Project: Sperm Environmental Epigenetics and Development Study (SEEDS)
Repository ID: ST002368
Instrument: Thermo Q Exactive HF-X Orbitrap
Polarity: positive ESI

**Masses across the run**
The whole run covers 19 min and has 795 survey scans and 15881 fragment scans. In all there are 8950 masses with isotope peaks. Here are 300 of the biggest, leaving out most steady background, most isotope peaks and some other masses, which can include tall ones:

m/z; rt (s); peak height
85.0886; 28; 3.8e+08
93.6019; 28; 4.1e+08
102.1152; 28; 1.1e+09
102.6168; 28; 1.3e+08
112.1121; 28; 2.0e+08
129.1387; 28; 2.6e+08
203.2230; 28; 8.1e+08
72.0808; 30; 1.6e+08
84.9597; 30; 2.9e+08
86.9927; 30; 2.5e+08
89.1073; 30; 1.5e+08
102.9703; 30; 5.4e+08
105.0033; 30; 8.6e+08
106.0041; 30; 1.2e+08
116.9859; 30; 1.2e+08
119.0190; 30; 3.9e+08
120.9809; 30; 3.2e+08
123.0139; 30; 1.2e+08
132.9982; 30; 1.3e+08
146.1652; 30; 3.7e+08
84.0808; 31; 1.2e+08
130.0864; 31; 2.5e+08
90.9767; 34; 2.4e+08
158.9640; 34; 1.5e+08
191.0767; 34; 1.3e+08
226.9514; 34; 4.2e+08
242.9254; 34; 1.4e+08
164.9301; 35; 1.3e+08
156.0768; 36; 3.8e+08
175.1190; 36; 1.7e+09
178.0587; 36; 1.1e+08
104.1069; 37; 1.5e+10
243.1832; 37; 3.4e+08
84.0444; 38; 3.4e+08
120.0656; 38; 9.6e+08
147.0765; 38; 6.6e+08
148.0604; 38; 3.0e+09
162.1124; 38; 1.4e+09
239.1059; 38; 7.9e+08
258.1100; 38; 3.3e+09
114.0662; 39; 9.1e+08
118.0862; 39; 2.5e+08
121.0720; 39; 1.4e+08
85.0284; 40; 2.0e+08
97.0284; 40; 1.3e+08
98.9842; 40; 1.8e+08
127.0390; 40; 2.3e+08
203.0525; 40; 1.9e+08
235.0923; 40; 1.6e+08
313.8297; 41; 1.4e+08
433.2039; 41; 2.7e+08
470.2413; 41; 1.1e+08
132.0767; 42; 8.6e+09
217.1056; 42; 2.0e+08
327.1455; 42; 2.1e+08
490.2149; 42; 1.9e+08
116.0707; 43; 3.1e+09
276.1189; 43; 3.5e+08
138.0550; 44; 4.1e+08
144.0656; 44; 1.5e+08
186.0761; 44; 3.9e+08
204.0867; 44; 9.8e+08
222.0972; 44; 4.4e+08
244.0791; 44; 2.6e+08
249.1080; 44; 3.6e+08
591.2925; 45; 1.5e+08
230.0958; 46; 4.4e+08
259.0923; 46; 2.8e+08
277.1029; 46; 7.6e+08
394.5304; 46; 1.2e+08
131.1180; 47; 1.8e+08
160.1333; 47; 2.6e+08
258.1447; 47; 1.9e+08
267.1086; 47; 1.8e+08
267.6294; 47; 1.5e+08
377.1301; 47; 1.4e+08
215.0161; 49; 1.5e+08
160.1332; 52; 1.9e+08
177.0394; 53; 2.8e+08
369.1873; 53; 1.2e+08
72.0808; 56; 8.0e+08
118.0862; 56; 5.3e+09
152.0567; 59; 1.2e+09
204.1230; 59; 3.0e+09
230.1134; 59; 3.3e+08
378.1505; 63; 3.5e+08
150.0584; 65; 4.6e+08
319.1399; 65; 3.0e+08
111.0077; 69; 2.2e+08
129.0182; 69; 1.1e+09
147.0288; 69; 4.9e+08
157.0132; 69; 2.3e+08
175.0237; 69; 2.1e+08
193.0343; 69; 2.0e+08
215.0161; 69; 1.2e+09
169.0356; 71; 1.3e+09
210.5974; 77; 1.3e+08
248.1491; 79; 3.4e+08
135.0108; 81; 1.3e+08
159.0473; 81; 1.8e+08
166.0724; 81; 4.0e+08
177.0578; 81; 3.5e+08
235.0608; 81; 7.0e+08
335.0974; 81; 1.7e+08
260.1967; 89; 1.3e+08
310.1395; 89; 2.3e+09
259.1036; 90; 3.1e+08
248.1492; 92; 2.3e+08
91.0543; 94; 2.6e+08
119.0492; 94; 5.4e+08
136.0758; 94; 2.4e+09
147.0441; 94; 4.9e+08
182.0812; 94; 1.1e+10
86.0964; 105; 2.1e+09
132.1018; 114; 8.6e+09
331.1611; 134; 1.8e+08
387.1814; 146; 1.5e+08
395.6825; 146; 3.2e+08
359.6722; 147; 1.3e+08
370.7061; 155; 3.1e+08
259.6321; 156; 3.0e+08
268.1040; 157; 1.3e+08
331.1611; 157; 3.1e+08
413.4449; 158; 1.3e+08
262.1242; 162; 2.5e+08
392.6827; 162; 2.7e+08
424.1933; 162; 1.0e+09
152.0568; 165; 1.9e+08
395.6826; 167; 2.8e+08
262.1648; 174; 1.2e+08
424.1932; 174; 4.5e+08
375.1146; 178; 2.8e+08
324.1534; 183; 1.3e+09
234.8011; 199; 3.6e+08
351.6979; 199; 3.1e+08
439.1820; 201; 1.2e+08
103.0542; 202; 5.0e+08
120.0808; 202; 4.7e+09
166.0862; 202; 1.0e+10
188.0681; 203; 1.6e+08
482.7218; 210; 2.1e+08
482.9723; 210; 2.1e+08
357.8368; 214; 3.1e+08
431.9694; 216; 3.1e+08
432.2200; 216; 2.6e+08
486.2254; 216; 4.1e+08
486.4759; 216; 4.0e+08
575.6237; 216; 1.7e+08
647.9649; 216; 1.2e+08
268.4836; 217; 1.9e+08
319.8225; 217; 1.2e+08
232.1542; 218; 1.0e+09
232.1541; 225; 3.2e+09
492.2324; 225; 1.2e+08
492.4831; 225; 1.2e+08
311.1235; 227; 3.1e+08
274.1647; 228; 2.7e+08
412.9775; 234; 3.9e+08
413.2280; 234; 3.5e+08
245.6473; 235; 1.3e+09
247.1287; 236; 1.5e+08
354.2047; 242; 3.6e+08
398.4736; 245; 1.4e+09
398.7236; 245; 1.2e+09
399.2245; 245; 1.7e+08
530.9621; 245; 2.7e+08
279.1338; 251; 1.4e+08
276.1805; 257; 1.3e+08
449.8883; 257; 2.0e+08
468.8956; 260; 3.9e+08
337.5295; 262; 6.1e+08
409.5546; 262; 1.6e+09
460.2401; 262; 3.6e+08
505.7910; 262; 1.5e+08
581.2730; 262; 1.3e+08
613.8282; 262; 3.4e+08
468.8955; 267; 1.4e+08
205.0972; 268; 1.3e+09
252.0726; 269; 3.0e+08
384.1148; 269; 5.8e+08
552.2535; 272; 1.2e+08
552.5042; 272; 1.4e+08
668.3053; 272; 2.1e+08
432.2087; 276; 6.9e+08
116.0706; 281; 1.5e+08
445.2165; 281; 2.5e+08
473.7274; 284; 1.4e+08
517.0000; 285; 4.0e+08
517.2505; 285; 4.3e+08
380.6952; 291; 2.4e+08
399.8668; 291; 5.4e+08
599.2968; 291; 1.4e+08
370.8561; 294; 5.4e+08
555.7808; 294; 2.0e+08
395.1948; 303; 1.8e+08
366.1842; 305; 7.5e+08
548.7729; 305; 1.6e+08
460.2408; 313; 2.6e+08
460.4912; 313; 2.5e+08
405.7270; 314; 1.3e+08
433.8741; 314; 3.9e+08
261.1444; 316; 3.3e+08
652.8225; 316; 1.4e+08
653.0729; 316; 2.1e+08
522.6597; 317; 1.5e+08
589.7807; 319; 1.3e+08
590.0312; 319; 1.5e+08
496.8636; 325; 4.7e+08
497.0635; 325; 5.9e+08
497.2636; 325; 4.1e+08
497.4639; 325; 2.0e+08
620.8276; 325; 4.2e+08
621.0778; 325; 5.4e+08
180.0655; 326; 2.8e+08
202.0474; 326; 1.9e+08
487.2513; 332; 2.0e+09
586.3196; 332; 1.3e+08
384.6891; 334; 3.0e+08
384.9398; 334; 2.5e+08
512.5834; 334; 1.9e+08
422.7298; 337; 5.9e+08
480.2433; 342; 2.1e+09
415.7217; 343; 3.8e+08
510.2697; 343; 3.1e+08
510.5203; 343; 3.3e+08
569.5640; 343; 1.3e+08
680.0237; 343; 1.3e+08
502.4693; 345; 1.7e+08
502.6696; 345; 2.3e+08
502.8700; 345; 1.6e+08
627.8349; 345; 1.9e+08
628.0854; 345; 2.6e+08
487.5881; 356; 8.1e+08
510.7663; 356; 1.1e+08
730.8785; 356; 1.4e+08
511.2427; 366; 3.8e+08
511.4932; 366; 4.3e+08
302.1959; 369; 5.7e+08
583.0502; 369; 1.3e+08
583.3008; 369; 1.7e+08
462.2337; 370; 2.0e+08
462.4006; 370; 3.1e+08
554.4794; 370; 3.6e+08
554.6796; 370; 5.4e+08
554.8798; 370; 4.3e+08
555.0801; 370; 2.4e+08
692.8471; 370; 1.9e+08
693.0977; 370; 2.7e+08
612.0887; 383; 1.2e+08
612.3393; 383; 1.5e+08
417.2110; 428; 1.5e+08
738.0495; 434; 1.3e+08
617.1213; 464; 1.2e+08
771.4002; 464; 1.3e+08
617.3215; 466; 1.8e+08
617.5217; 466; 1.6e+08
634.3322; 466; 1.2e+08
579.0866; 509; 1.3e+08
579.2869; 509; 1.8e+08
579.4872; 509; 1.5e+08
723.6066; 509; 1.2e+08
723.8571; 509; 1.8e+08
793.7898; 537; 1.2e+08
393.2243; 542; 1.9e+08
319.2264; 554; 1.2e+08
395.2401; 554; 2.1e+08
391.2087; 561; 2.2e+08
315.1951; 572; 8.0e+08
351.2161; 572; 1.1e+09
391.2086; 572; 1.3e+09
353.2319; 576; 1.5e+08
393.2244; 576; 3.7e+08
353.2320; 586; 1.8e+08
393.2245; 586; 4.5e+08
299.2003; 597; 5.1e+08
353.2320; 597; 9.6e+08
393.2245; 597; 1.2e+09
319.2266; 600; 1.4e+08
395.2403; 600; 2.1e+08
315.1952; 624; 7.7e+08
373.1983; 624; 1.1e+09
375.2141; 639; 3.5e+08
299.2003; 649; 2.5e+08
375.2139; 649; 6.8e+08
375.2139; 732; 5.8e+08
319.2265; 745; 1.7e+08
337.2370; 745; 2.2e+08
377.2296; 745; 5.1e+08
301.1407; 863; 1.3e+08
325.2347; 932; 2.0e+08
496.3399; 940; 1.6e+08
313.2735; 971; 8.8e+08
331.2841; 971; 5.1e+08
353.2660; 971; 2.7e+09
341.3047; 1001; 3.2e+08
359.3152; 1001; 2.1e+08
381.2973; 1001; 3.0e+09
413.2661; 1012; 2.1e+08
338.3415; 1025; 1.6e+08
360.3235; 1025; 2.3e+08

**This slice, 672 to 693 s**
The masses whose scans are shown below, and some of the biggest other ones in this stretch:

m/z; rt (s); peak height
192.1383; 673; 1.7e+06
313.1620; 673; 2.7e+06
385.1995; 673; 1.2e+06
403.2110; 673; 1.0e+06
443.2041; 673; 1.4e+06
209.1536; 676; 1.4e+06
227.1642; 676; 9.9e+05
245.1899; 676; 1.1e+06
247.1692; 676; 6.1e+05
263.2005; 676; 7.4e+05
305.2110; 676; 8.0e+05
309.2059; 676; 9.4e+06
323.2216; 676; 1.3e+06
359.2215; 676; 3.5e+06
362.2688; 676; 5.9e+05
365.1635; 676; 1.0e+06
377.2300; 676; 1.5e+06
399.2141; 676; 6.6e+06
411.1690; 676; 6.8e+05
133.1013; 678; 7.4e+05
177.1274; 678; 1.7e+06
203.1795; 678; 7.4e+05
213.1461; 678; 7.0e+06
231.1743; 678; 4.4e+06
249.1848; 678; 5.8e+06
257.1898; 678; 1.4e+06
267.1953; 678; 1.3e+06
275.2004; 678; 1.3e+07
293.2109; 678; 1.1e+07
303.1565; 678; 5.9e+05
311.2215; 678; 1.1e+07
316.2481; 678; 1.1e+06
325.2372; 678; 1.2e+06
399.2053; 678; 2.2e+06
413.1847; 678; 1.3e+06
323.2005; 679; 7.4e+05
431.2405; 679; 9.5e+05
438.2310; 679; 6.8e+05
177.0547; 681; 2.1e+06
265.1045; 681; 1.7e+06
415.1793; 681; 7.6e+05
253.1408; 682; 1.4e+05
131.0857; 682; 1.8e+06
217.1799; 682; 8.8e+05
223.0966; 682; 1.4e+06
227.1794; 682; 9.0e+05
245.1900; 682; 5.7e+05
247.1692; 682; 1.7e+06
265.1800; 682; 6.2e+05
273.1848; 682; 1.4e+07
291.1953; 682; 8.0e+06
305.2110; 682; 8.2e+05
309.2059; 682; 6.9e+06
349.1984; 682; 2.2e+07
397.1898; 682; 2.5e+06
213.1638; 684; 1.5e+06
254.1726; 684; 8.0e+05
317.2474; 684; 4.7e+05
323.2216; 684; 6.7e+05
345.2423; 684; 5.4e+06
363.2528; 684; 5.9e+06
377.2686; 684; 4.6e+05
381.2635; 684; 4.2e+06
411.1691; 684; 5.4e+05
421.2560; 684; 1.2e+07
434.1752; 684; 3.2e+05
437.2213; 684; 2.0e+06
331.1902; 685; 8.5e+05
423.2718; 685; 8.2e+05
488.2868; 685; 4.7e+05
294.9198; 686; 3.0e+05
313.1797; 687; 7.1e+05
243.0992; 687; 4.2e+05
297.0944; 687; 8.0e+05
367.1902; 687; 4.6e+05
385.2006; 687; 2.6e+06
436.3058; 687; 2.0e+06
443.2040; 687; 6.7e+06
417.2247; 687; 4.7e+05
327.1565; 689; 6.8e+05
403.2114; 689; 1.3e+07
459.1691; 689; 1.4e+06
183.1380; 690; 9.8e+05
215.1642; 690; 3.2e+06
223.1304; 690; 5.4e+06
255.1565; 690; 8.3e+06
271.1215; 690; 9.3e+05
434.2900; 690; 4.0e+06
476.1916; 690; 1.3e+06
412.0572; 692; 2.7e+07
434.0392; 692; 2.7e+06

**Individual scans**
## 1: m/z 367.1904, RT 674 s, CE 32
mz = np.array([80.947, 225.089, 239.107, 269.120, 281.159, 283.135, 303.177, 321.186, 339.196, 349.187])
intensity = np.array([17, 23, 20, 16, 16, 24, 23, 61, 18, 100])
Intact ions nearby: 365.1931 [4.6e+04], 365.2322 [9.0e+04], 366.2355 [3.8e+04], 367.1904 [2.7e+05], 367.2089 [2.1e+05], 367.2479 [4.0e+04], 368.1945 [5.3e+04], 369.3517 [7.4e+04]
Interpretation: Tentative composition C23H27O4+. Possibly formed in the source.

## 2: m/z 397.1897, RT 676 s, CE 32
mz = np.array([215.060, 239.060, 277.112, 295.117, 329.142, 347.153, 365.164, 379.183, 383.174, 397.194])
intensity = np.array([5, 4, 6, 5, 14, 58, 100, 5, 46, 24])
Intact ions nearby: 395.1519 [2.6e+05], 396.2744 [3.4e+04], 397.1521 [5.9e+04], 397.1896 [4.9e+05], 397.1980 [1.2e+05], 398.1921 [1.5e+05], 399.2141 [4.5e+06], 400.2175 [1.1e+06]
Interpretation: Precursor loses CH4O to 365.164. No confident formula. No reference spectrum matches.

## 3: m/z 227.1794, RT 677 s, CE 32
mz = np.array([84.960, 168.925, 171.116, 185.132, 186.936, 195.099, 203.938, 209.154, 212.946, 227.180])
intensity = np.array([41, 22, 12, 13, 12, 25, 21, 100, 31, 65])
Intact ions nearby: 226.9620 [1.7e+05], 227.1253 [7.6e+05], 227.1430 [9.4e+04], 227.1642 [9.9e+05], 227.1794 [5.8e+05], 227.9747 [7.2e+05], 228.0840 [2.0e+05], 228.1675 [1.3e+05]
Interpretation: The ion is C17H23+. A better scan would help confirm this. Some main peaks are unassigned, so the spectrum may be mixed. The spectrum may be mixed.

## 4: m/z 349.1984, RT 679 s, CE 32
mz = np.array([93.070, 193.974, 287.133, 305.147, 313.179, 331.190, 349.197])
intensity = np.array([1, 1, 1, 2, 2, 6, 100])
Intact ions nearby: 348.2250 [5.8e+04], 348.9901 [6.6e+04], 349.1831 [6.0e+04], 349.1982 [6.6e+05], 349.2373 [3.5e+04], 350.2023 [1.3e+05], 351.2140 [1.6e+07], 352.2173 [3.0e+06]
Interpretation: Tentative composition C18H30NaO5+.

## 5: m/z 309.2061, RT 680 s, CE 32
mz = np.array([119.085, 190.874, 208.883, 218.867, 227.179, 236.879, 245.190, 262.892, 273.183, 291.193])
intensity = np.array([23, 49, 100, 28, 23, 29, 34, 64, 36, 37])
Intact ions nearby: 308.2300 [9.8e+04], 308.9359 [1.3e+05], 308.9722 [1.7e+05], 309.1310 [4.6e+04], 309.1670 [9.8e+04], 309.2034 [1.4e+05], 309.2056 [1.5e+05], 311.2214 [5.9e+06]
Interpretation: Precursor loses CH2O2 + H2O to 245.190. Small ions: 119.085 C9H11+. No confident formula. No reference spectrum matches. The spectrum may be mixed.

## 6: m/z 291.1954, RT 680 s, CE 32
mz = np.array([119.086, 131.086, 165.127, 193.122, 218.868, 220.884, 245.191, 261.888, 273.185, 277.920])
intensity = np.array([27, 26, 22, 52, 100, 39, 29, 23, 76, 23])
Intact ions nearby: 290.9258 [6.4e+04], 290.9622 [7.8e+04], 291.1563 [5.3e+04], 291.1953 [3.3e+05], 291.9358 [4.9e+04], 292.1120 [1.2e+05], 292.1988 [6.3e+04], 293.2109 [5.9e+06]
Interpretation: Precursor loses H2O to 273.185, CH2O2 to 245.191. Small ions: 131.086 C10H11+, 119.086 C9H11+. No confident formula. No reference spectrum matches.

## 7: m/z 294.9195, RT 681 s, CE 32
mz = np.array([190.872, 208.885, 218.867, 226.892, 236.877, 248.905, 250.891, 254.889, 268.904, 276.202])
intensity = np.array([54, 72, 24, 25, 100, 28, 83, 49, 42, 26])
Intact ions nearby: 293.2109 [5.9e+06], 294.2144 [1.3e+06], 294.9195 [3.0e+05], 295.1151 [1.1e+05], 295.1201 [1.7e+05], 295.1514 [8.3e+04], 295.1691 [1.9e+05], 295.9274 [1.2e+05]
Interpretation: Likely inorganic or metal-containing ion. The spectrum may be mixed.

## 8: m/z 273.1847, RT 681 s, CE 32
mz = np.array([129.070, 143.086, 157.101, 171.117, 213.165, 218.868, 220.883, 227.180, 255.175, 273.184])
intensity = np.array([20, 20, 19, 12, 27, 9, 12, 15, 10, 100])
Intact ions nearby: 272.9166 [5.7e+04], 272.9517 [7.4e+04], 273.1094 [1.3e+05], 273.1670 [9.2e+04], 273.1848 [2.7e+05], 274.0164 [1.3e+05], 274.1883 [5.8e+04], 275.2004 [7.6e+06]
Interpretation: The ion is C18H25O2+. Possibly formed in the source.
Assigned peaks:
129.070: C10H9+ (C8H16O2 lost)
143.086: C11H11+ (C7H14O2 lost)
157.101: C12H13+ (C6H12O2 lost)
171.117: C13H15+ (C5H10O2 lost)
213.165: C16H21+ (C2H4O2 lost)
227.180: C17H23+ (CH2O2 lost)
255.175: C18H23O+ (H2O lost)
273.184: precursor

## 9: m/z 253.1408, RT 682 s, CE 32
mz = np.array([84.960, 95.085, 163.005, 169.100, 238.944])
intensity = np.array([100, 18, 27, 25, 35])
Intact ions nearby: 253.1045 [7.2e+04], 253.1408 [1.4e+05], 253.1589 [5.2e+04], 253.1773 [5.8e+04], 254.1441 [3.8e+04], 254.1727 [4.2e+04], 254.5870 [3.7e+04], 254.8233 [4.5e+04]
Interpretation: Likely inorganic or metal-containing ion. A better scan would help confirm this. The spectrum may be mixed.

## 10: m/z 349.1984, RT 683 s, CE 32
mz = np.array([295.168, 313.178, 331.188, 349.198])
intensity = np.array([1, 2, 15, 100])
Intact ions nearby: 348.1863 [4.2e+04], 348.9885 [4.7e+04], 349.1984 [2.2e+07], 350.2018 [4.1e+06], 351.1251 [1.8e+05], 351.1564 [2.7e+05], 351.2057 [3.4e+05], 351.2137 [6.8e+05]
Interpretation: Tentative composition C18H30NaO5+. A better scan would help confirm this.
Assigned peaks:
331.188: C18H28NaO4+ (H2O lost)
349.198: precursor

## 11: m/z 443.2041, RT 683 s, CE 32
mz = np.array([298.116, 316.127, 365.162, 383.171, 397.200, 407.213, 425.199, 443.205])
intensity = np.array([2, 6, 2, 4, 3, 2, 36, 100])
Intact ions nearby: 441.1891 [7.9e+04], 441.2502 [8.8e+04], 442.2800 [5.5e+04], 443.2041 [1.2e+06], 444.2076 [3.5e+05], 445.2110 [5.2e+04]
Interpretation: The ion is C23H32NaO7+. A better scan would help confirm this.

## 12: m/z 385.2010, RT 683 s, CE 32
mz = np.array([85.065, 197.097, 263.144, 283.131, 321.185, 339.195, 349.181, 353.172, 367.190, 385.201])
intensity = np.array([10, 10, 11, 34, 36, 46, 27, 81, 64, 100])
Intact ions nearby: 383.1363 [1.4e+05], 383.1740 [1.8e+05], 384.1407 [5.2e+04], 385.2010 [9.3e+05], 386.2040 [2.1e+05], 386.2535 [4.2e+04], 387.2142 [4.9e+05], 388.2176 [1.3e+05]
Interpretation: Tentative composition C23H29O5+.
Assigned peaks:
85.065: C5H9O+
197.097: C14H13O+ (C9H16O4 lost)
263.144: C19H19O+ (C4H10O4 lost)
321.185: C22H25O2+ (CH2O2 + H2O lost)
339.195: C22H27O3+ (CH2O2 lost)
349.181: C23H25O3+ (2 H2O lost)
367.190: C23H27O4+ (H2O lost)
385.201: precursor

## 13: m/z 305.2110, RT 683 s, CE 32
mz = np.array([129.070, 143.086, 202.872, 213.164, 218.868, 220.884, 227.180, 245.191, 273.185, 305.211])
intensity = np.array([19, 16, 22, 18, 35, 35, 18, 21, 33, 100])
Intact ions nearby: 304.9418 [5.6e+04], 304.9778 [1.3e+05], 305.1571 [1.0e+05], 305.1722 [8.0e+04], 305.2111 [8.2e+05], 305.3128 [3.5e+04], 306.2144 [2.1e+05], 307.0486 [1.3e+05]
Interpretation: The ion is C19H29O3+.
Assigned peaks:
129.070: C10H9+ (C9H20O3 lost)
143.086: C11H11+ (C8H18O3 lost)
213.164: C16H21+ (C3H8O3 lost)
227.180: C17H23+ (C2H6O3 lost)
245.191: C17H25O+ (C2H4O2 lost)
273.185: C18H25O2+ (CH4O lost)
305.211: precursor

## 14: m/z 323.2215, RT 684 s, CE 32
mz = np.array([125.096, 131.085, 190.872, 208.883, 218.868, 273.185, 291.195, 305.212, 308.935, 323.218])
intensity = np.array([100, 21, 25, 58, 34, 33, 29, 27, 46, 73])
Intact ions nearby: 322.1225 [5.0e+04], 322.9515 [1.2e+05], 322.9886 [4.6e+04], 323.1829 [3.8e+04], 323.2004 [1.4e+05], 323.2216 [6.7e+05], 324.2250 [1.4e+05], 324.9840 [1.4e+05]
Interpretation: Precursor loses H2O to 305.212, CH4O to 291.195. Small ions: 131.085 C10H11+, 125.096 C8H13O+. No confident formula. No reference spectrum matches.

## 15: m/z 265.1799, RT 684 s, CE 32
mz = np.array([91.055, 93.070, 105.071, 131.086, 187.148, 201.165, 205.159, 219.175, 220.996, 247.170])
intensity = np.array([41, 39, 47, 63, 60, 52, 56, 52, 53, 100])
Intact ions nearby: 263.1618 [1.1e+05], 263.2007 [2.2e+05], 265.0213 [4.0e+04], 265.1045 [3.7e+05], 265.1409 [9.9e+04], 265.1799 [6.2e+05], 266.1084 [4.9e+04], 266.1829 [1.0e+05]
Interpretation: Precursor loses H2O to 247.170, CH2O2 to 219.175, C2H4O2 to 205.159. Small ions: 131.086 C10H11+, 105.071 C8H9+, 93.070 C7H9+, 91.055 C7H7+. Commonly read as 91.055 (benzyl or tropylium), though other structures fit. No confident formula. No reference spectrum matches.

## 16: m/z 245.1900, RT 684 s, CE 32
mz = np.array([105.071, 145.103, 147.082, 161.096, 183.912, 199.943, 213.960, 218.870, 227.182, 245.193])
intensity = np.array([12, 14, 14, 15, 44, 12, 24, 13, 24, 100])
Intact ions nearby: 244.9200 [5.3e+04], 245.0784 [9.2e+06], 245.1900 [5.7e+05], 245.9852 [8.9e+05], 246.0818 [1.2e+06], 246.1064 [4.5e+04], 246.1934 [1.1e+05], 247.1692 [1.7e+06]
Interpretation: No confident formula. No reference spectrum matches. The spectrum may be mixed.

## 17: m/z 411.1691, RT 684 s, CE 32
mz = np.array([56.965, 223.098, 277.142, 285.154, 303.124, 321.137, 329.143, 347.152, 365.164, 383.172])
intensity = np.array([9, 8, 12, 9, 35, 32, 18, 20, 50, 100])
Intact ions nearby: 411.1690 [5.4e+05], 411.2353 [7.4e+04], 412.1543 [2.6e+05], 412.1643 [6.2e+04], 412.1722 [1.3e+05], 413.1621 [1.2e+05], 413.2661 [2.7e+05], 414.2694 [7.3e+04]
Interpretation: Precursor loses CH2O2 to 365.164, CH2O2 + H2O to 347.152. Formula candidates: C17H31O9S+, score 0.17. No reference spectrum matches.

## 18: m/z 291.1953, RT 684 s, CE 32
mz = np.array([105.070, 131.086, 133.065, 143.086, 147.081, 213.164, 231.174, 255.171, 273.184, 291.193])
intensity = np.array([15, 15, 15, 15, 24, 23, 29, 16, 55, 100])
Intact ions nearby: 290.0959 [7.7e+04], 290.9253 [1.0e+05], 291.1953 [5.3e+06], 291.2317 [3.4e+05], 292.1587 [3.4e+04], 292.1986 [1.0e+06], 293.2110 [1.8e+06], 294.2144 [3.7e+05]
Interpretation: Precursor loses C2H4O2 to 231.174. Small ions: 143.086 C11H11+, 131.086 C10H11+, 105.070 C8H9+. No confident formula. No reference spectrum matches.

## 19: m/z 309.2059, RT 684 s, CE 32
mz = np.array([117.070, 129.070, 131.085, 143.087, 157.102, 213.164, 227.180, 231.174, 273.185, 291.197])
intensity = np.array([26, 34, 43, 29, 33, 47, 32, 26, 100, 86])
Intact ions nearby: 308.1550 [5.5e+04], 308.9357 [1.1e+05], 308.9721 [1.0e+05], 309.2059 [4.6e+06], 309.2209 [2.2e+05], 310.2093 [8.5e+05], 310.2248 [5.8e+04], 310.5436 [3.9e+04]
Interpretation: [M+H-H2O]+ of C18H30O5, probably 2,3-dinor-15-F2t-IsoP, CCCCCC(O)C=CC1C(O)CC(O)C1CC=CCC(=O)O.
Chance of each structure for C18H30O5 [M+H-H2O]+:
75% 2,3-dinor-15-F2t-IsoP, CCCCCC(O)C=CC1C(O)CC(O)C1CC=CCC(=O)O
25% other
Assigned peaks:
117.070: C9H9+ (C9H20O4 lost)
129.070: C10H9+
131.085: C10H11+ (C8H18O4 lost)
143.087: C11H11+
157.102: C12H13+
213.164: C16H21+
227.180: C17H23+
231.174: C16H23O+ (C2H6O3 lost)
273.185: C18H25O2+ (2 H2O lost)

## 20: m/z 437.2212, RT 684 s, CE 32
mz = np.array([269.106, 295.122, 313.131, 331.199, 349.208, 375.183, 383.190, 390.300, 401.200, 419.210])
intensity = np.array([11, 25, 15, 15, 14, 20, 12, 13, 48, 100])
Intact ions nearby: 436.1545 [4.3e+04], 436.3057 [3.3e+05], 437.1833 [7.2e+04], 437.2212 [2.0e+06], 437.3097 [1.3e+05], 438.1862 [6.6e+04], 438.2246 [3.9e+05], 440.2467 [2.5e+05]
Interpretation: Precursor loses H2O to 419.210, 2 H2O to 401.200, 3 H2O to 383.190. No confident formula. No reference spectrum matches.

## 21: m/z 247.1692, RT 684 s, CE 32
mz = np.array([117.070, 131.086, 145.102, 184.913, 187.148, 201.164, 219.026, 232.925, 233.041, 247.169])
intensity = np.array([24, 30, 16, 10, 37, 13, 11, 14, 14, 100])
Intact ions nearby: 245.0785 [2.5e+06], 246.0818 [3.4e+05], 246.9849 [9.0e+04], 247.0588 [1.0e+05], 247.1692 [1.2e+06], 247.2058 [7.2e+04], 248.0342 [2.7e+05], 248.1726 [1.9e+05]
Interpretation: The ion is C16H23O2+.
Assigned peaks:
117.070: C9H9+ (C7H14O2 lost)
131.086: C10H11+ (C6H12O2 lost)
145.102: C11H13+ (C5H10O2 lost)
187.148: C14H19+ (C2H4O2 lost)
201.164: C15H21+ (CH2O2 lost)
247.169: precursor

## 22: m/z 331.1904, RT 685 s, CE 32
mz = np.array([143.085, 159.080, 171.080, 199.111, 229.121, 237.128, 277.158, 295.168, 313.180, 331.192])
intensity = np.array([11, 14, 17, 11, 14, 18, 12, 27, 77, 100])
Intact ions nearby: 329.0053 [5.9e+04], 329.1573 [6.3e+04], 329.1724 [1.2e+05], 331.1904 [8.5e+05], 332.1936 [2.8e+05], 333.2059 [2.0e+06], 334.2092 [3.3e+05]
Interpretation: The ion is C20H27O4+.
Assigned peaks:
143.085: C11H11+ (C9H16O4 lost)
159.080: C11H11O+ (C9H16O3 lost)
171.080: C12H11O+ (C8H16O3 lost)
199.111: C14H15O+ (C6H12O3 lost)
237.128: C17H17O+
313.180: C20H25O3+ (H2O lost)
331.192: precursor

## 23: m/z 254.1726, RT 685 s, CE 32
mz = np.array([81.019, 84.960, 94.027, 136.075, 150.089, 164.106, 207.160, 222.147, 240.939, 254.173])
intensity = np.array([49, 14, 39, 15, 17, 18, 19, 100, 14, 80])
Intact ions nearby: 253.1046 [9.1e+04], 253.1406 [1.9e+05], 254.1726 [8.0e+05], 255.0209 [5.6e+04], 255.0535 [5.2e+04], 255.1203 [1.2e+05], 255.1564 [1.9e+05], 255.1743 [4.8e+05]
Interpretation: Precursor loses CH4O to 222.147. No confident formula. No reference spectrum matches.

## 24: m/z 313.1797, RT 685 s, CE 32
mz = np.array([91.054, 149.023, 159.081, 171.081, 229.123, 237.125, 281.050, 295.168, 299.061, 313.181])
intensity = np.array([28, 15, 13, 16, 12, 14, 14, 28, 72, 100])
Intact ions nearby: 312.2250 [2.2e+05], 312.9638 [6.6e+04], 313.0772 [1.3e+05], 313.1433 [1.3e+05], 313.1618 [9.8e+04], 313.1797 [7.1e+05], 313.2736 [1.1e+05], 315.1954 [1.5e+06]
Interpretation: Precursor loses H2O to 295.168. Small ions: 91.054 C7H7+. Commonly read as 91.054 (benzyl or tropylium), though other structures fit. No confident formula. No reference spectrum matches.

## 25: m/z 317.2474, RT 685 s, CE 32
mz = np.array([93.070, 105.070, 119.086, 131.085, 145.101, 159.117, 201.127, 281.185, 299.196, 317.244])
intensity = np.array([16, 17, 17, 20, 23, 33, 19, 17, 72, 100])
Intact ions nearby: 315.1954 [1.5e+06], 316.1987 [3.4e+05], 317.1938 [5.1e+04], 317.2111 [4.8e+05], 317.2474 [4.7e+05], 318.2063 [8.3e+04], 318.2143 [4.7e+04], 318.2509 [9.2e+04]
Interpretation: Small ions: 159.117 C12H15+, 145.101 C11H13+, 131.085 C10H11+, 119.086 C9H11+, 105.070 C8H9+, 93.070 C7H9+. No confident formula. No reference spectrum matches. The spectrum may be mixed.

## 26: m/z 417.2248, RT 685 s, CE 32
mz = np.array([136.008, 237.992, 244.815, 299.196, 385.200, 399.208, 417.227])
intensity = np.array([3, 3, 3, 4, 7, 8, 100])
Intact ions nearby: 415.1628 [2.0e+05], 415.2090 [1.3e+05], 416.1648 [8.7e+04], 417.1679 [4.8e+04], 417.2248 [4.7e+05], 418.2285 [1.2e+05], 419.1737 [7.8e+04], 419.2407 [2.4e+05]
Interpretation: Tentative composition C22H34NaO6+.

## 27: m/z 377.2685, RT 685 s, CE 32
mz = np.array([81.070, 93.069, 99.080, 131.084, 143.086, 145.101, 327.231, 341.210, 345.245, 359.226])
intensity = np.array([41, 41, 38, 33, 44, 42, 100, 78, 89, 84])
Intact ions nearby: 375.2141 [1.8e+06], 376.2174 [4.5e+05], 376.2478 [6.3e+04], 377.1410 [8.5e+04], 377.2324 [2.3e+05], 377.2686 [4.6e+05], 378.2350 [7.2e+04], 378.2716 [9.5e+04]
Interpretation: Tentative composition C23H37O4+. The call may need more than this one scan.

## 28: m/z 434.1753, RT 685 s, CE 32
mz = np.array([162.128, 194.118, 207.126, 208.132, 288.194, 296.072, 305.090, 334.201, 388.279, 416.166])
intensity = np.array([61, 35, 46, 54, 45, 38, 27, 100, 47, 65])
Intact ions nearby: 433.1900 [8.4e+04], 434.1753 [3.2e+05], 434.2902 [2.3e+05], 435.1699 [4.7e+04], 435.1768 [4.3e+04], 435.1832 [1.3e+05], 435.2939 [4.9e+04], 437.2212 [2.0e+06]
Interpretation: Precursor loses H2O to 416.166. Small ions: 162.128 C11H16N+. No confident formula. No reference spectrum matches.

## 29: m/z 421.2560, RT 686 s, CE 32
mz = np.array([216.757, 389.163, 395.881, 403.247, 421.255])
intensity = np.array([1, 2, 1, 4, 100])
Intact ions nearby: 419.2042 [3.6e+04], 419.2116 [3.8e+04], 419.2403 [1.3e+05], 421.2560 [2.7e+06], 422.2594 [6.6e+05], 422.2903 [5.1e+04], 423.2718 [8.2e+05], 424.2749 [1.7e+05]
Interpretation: Tentative composition C22H38NaO6+.

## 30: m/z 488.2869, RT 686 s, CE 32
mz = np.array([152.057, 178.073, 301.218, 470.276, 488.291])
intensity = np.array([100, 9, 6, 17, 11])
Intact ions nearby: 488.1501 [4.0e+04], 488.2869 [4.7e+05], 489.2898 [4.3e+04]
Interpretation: Ion C25H38N5O5+, likely [M+H]+ of C25H37N5O5; structure open.
Chance of each structure for C25H37N5O5 [M+H]+:
21% CCCCCC(O)C=CC1C(O)CC(=O)C1CCCCCCC(=O)Nc1nc2[nH]cnc2c(=O)[nH]1 (in silico)
79% other
Assigned peaks:
152.057: C5H6N5O+
178.073: C7H8N5O+
470.276: C25H36N5O4+ (H2O lost)
488.291: precursor

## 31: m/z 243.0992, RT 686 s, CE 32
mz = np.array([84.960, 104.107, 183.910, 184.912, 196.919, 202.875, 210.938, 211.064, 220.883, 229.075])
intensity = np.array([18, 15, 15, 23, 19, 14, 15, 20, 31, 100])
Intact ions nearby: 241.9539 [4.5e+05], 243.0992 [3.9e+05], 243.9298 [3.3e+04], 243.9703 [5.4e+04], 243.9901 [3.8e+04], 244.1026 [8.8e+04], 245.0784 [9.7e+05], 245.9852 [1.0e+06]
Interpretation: Small ions: 104.107 C5H14NO+. Commonly read as 104.107 (choline), though other structures fit. No confident formula. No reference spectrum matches.

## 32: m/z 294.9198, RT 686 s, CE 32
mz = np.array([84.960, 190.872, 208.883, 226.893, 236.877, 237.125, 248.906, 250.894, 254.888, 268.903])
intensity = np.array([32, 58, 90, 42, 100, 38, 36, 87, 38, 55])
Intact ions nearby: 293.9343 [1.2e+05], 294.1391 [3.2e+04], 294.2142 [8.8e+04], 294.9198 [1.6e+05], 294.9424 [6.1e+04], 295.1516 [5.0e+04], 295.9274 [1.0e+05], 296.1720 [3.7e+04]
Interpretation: Likely inorganic or metal-containing ion. The spectrum may be mixed.

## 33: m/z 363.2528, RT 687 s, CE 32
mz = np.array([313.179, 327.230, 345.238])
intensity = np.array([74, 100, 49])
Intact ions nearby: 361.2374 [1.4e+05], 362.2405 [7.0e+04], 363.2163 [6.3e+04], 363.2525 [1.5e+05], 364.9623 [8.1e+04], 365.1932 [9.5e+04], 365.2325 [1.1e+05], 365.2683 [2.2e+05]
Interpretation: Tentative composition C22H35O4+.

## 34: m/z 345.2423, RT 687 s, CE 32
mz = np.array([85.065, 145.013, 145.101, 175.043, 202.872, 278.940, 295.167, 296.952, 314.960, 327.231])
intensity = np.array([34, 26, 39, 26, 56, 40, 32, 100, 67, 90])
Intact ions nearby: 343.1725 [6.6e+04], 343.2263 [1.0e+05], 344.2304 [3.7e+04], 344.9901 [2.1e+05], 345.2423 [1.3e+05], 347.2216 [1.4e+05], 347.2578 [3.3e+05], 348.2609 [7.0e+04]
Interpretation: Precursor loses H2O to 327.231. Small ions: 145.101 C11H13+, 85.065 C5H9O+. No confident formula. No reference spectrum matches. The spectrum may be mixed.

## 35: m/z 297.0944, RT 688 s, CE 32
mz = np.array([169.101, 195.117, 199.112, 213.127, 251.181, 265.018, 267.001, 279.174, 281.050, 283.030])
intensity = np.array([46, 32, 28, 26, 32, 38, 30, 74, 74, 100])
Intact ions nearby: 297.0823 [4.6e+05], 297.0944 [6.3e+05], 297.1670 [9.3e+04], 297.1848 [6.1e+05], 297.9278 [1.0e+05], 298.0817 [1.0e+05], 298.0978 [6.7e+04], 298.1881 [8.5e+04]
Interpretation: Tentative composition C12H18NaO7+. The call may need more than this one scan. The spectrum may be mixed.

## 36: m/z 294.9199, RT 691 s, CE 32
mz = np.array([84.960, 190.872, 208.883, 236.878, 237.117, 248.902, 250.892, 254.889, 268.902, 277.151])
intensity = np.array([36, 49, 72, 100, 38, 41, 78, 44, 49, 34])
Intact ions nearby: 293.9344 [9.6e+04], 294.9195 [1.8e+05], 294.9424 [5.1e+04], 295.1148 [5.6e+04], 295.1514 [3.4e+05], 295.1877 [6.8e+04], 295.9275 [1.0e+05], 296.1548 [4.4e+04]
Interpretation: Likely inorganic or metal-containing ion. The spectrum may be mixed.

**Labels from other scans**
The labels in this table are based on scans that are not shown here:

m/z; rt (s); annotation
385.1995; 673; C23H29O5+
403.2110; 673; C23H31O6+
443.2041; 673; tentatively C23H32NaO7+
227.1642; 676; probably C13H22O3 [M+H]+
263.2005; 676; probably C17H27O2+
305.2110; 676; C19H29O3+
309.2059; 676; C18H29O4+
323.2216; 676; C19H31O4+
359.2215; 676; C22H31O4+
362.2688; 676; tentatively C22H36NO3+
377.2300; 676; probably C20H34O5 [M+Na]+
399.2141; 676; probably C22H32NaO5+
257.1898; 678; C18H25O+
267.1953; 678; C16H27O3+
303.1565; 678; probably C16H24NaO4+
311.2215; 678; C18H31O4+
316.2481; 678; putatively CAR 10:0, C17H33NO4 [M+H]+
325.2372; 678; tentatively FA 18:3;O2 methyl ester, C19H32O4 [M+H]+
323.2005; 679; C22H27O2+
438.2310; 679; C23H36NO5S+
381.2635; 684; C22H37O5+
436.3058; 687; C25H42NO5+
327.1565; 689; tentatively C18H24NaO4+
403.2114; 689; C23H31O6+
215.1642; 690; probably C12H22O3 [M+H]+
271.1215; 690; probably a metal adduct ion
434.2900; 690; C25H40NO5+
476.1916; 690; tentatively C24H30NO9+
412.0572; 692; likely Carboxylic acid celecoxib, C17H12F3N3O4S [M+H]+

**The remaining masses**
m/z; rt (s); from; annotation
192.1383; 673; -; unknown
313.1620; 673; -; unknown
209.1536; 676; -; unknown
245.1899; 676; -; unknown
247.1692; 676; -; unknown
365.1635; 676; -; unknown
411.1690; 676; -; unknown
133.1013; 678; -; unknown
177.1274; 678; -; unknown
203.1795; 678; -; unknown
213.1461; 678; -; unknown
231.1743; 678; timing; probably [M+H-2H2O]+ of the molecule that gives 267.1953 (C16H26O3)
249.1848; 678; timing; probably [M+H-H2O]+ of the molecule that gives 267.1953 (C16H26O3)
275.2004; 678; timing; probably [M+H-2H2O]+ of the molecule that gives 311.2215 (C18H30O4)
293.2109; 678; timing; probably [M+H-H2O]+ of the molecule that gives 311.2215 (C18H30O4)
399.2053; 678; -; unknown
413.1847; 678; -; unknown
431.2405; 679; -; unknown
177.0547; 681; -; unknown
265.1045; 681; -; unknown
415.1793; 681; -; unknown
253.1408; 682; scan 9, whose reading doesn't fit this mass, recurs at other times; unknown (perhaps background, or a peak's tail)
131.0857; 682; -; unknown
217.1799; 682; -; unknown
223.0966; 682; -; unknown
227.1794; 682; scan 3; probably C17H23+ (the spectrum may be mixed)
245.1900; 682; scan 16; unknown
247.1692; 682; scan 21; C16H23O2+
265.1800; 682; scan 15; unknown
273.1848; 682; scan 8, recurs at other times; C18H25O2+ (perhaps background, or a peak's tail)
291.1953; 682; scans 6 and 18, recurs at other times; unknown (perhaps background, or a peak's tail)
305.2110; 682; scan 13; C19H29O3+
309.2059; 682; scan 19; likely 2,3-dinor-15-F2t-IsoP, C18H30O5 [M+H-H2O]+
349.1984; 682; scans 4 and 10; tentatively C18H30NaO5+
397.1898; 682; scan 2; unknown
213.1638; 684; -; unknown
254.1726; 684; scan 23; unknown
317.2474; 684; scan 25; unknown
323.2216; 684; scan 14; unknown
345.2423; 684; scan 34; unknown
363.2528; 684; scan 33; tentatively C22H35O4+
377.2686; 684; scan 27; tentatively C23H37O4+
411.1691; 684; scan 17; unknown
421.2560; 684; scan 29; tentatively C22H38NaO6+
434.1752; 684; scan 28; unknown
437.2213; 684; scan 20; unknown
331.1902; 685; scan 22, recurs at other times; C20H27O4+ (perhaps background, or a peak's tail)
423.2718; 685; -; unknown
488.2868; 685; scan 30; probably C25H37N5O5 [M+H]+
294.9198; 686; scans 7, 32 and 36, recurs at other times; probably an inorganic or metal-containing ion (perhaps background, or a peak's tail)
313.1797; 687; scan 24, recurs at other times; unknown (perhaps background, or a peak's tail)
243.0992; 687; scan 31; unknown
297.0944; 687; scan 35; tentatively C12H18NaO7+ (the spectrum may be mixed)
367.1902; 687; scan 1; tentatively C23H27O4+
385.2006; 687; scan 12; tentatively C23H29O5+
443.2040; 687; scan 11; probably C23H32NaO7+
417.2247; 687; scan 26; tentatively C22H34NaO6+
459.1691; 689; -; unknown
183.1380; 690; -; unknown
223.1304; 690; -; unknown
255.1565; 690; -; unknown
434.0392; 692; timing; probably [M+Na]+ of the molecule that gives 412.0572 (likely Carboxylic acid celecoxib)

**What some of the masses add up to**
- At 678 s, 3 masses probably come from one molecule, C18H30O4: 311.2215 [M+H]+, 293.2109 [M+H-H2O]+ and 275.2004 [M+H-2H2O]+.
- At 678 s, 3 masses probably come from one molecule, C16H26O3: 267.1953 [M+H]+, 249.1848 [M+H-H2O]+ and 231.1743 [M+H-2H2O]+.
- At 692 s, 2 masses probably come from one molecule, likely Carboxylic acid celecoxib (C17H12F3N3O4S): 412.0572 [M+H]+ and 434.0392 [M+Na]+.